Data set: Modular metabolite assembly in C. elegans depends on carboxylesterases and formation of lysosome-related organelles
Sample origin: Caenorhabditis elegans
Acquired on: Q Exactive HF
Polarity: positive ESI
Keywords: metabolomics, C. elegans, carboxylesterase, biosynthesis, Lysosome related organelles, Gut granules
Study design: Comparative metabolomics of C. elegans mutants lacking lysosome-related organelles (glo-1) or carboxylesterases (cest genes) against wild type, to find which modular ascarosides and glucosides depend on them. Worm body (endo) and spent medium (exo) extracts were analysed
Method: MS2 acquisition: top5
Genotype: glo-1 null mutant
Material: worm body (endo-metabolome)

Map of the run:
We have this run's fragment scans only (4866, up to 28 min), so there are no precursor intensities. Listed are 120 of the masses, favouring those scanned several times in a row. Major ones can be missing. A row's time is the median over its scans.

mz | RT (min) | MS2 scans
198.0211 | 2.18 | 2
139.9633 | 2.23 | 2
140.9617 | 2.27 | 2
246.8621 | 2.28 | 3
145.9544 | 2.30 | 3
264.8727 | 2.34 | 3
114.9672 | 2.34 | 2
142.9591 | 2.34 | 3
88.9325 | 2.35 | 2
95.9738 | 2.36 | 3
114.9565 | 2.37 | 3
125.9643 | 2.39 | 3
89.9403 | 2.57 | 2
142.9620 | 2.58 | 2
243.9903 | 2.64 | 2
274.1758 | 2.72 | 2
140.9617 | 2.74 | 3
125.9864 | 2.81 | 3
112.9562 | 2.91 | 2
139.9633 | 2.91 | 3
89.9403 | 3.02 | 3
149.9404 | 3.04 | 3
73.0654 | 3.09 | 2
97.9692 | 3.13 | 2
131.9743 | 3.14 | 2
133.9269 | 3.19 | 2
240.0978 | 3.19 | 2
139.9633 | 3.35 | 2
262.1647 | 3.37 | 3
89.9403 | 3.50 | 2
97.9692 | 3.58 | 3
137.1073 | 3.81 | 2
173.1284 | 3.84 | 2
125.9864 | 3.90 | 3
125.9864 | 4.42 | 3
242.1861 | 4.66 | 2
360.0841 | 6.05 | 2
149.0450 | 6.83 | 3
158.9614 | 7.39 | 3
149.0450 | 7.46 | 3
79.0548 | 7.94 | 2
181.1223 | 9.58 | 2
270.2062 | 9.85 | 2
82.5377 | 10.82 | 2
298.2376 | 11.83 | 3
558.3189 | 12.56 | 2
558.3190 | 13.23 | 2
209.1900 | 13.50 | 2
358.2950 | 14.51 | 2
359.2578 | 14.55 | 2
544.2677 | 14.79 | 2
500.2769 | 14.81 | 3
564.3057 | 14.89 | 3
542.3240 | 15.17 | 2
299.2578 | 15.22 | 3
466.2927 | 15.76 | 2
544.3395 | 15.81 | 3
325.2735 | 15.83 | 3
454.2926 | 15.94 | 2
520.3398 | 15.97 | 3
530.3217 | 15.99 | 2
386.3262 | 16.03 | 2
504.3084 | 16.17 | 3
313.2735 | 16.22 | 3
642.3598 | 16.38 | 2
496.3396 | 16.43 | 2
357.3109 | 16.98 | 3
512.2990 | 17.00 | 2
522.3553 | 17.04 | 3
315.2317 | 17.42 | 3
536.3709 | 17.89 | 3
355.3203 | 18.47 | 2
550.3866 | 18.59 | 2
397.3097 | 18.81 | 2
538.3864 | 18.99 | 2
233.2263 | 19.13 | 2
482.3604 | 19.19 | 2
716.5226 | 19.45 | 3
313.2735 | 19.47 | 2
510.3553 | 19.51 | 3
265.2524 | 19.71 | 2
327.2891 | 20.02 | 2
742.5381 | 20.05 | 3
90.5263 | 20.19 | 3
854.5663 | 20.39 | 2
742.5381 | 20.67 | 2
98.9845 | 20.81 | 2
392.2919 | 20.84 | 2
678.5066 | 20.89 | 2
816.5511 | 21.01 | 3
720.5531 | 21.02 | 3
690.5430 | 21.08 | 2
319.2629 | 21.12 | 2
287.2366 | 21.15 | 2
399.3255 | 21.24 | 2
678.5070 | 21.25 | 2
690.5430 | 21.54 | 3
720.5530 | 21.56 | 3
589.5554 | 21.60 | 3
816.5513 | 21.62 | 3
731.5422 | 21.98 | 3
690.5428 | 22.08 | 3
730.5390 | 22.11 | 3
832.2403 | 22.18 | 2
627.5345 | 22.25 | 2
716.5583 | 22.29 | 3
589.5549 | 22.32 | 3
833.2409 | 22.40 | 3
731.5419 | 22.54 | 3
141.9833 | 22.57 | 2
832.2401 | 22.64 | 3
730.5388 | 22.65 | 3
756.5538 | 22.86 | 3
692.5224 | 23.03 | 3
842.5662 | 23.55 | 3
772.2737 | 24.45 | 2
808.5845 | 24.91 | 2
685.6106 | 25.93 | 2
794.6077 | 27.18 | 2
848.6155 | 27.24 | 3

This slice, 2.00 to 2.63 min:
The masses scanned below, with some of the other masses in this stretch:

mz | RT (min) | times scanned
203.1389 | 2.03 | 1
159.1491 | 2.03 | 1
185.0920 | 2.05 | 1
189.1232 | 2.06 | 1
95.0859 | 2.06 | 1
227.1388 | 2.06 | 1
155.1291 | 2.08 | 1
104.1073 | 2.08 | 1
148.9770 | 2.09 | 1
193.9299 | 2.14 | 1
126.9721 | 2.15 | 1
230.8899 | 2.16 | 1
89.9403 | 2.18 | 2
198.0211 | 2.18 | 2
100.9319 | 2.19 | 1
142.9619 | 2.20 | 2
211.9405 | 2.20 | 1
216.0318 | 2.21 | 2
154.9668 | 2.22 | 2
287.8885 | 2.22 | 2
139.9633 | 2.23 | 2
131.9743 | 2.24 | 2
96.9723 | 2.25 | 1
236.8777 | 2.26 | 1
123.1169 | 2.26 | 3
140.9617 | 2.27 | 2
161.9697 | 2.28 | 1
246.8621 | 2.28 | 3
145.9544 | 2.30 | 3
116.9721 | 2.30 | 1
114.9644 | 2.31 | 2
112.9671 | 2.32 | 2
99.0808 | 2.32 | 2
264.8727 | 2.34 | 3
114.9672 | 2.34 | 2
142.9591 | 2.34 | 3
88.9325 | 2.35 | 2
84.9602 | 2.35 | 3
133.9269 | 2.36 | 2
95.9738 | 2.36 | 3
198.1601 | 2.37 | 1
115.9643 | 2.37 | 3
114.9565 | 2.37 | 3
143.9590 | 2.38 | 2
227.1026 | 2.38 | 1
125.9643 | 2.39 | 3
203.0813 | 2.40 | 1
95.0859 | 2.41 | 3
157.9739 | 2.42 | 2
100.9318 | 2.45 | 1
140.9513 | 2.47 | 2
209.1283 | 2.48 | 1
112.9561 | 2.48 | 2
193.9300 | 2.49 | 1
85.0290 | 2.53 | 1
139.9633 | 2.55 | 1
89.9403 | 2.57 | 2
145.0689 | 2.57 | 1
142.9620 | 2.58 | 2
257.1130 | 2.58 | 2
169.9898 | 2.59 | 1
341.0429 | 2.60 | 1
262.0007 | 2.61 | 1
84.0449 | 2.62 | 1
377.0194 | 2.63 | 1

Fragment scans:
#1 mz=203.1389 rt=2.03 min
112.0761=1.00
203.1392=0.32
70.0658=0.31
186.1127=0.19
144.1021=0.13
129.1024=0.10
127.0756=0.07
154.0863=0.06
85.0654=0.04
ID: Ion formula C9H19N2O3+; adduct and structure open.

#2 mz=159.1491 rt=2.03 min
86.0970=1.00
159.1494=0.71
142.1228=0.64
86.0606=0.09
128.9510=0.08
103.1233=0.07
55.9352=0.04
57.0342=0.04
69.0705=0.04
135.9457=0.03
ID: [M+H]+ of C3:0 Cadaverine (C8H18N2O); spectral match. CCC(=O)NCCCCCN

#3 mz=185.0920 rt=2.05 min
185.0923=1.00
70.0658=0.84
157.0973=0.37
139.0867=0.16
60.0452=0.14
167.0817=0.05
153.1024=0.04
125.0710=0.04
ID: Ion formula C8H13N2O3+; adduct and structure open.
Chance of each structure for C8H12N2O3 [M+H]+: O=C1NC(CO)C(=O)N2CCCC12 (0.47); something else (0.53)

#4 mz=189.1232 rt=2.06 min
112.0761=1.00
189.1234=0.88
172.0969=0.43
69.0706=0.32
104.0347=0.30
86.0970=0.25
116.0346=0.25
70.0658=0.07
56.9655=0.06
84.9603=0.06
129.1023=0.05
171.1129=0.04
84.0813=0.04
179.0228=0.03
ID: Ion formula C8H17N2O3+; adduct and structure open.

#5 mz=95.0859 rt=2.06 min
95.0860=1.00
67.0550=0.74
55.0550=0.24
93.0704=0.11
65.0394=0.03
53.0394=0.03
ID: Ion formula C7H11+; adduct and structure open.

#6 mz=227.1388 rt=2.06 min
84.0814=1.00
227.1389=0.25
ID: Ion formula C11H19N2O3+; adduct and structure open. This ion alone may not settle the call.

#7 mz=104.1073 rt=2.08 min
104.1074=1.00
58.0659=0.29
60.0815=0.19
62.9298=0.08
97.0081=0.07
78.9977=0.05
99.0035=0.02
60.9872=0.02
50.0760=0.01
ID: Peaks explained: 60.0815 C3H10N+, 58.0659 C3H8N+. [M]+ of C5H14NO; best candidate, uncertain: Choline, C[N+](C)(C)CCO.
Chance of each structure for C5H14NO [M]+: Choline, C[N+](C)(C)CCO (0.67); something else (0.33)

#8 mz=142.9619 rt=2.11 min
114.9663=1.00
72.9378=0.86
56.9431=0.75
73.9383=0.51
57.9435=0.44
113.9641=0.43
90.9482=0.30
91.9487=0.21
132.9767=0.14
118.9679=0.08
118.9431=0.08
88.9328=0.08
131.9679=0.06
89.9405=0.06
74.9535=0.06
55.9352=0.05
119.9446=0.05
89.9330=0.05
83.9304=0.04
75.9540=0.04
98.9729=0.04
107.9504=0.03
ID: Likely inorganic or metal-containing ion.

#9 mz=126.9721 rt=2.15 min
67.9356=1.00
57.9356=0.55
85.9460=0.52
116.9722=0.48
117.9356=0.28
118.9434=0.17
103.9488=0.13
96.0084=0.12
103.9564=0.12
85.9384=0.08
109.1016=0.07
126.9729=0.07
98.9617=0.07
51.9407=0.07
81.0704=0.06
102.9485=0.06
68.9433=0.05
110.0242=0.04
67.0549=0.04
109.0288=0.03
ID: Likely inorganic or metal-containing ion.

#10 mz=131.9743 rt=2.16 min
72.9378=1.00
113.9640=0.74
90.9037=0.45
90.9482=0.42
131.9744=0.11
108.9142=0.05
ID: Likely iron adduct ion: FeC2H6NO2+.

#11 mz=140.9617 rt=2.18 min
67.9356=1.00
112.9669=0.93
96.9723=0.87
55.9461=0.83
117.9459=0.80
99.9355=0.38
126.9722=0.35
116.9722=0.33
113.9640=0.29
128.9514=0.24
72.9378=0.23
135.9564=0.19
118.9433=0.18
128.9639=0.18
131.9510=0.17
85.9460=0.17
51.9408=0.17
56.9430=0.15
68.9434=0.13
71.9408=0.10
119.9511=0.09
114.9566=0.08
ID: Likely inorganic or metal-containing ion.

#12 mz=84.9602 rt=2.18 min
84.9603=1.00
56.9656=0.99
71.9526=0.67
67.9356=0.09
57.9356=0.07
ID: Likely inorganic or metal-containing ion. A better scan would help confirm this.

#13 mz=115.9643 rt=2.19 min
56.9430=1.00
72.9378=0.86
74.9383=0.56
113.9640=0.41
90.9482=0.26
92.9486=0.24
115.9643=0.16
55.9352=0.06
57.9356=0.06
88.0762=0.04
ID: Likely inorganic or metal-containing ion.

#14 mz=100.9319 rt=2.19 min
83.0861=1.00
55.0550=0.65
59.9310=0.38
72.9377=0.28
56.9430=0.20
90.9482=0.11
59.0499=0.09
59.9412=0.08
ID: Mass differences fit CO to 72.9377, CO2 to 56.9430.

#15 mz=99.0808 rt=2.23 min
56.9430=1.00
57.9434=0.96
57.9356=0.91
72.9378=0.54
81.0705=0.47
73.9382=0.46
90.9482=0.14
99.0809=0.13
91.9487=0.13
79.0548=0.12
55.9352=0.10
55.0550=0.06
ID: Best ion formula, uncertain: C6H11O+. Much of the strong signal is not assigned to this ion.

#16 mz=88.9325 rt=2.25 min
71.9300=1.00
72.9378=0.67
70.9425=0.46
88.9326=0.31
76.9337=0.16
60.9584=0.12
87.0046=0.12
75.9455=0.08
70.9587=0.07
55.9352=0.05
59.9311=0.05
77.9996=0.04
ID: Likely inorganic or metal-containing ion.

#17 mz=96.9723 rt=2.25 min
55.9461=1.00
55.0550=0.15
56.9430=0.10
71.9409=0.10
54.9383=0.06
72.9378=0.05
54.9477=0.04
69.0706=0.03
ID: Likely inorganic or metal-containing ion.

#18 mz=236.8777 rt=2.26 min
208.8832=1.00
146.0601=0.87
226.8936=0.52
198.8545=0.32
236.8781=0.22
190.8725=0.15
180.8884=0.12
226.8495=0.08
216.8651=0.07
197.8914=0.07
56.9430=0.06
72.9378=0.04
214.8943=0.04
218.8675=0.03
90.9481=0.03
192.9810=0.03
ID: Likely inorganic or metal-containing ion.

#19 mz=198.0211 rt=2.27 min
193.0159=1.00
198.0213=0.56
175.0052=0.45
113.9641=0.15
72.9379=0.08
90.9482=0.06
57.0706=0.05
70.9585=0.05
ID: Likely inorganic or metal-containing ion.

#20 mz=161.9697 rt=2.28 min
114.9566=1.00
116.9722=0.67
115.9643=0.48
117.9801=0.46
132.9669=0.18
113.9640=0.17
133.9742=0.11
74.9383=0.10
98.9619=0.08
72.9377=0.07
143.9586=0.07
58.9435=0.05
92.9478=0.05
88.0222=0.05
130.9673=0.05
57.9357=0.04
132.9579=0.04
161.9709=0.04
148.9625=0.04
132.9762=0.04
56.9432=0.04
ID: Likely inorganic or metal-containing ion. A better scan would help confirm this.

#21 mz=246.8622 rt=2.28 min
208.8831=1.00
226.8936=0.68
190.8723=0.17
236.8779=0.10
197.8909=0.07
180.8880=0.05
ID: Likely inorganic or metal-containing ion.

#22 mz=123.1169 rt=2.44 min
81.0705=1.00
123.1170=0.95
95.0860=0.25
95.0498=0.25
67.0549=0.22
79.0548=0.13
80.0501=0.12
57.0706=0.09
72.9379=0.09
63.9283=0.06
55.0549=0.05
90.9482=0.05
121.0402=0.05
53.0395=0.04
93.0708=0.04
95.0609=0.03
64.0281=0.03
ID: Ion formula C9H15+; adduct and structure open.

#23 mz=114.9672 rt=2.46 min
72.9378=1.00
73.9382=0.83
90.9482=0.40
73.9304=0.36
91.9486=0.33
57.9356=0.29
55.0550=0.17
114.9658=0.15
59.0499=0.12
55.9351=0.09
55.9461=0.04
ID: Likely inorganic or metal-containing ion.

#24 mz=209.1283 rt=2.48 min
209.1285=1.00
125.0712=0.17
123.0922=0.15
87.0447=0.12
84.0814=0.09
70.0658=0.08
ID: Fragments: 125.0712 C6H9N2O+, 123.0922 C7H11N2+, 87.0447 C4H7O2+, 84.0814 C5H10N+, 70.0658 C4H8N+. Ion formula C11H17N2O2+; adduct and structure open.

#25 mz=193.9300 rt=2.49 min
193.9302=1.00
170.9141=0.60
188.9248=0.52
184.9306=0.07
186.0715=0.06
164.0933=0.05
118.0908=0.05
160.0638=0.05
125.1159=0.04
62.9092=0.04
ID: Likely inorganic or metal-containing ion.

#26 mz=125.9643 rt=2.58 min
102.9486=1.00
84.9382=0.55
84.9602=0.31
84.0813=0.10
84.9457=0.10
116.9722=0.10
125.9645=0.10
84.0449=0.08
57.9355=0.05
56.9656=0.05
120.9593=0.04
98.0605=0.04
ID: Likely inorganic or metal-containing ion.

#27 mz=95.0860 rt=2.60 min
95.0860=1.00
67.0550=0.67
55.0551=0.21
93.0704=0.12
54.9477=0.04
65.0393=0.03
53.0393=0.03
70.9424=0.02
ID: Ion formula C7H11+; adduct and structure open.
Chance of each structure for C7H12O [M+H-H2O]+: 2E,4Z-Heptadien-1-ol, CCC=CC=CCO (0.13); something else (0.87)

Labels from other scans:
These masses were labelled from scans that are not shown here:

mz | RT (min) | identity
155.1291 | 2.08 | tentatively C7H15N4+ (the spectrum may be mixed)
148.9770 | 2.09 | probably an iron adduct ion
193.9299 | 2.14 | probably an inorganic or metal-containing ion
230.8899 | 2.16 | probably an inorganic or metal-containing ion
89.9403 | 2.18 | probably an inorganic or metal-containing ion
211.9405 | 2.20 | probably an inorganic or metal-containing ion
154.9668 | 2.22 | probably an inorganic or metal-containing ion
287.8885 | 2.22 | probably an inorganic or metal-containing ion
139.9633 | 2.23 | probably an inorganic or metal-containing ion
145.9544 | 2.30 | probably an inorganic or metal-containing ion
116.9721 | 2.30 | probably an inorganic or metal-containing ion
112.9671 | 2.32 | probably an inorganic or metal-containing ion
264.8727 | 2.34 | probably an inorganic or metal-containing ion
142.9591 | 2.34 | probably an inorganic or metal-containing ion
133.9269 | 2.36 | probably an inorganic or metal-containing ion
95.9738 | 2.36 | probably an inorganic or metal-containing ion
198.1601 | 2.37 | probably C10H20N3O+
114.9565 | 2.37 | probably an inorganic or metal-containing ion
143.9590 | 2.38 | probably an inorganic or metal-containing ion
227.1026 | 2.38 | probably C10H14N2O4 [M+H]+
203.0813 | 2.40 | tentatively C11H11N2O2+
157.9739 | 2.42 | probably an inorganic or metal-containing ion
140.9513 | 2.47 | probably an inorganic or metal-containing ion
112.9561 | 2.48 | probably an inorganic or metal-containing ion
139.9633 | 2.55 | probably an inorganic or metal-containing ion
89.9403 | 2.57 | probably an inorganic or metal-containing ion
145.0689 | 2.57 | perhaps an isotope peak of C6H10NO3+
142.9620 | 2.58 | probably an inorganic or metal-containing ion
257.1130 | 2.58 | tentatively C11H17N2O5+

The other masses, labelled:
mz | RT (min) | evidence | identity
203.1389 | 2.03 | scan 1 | C9H19N2O3+
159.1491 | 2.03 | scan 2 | putatively C3:0 Cadaverine, C8H18N2O [M+H]+
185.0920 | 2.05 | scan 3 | C8H13N2O3+
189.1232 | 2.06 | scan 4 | C8H17N2O3+
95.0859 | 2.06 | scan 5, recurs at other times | C7H11+ (perhaps background, or a peak's tail)
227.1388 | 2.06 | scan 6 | probably C11H19N2O3+
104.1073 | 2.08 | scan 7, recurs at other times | tentatively Choline, C5H14NO [M]+ (perhaps background, or a peak's tail)
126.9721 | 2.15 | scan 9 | probably an inorganic or metal-containing ion
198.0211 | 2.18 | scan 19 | probably an inorganic or metal-containing ion
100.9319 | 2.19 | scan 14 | unknown
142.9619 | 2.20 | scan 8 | probably an inorganic or metal-containing ion
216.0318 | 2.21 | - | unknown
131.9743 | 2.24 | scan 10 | probably an iron adduct ion
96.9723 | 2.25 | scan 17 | probably an inorganic or metal-containing ion
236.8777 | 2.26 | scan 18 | probably an inorganic or metal-containing ion
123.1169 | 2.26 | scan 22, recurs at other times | C9H15+ (perhaps background, or a peak's tail)
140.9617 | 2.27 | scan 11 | probably an inorganic or metal-containing ion
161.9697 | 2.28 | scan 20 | probably an inorganic or metal-containing ion
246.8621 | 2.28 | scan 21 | probably an inorganic or metal-containing ion
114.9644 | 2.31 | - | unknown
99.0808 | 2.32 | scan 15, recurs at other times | tentatively C6H11O+ (the spectrum may be mixed) (perhaps background, or a peak's tail)
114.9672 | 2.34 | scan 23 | probably an inorganic or metal-containing ion
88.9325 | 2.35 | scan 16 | probably an inorganic or metal-containing ion
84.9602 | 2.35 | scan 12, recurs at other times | probably an inorganic or metal-containing ion (perhaps background, or a peak's tail)
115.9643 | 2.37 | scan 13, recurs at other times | probably an inorganic or metal-containing ion (perhaps background, or a peak's tail)
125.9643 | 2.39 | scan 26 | probably an inorganic or metal-containing ion
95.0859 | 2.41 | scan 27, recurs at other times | C7H11+ (perhaps background, or a peak's tail)
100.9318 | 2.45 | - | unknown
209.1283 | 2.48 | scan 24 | C11H17N2O2+
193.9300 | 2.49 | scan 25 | probably an inorganic or metal-containing ion
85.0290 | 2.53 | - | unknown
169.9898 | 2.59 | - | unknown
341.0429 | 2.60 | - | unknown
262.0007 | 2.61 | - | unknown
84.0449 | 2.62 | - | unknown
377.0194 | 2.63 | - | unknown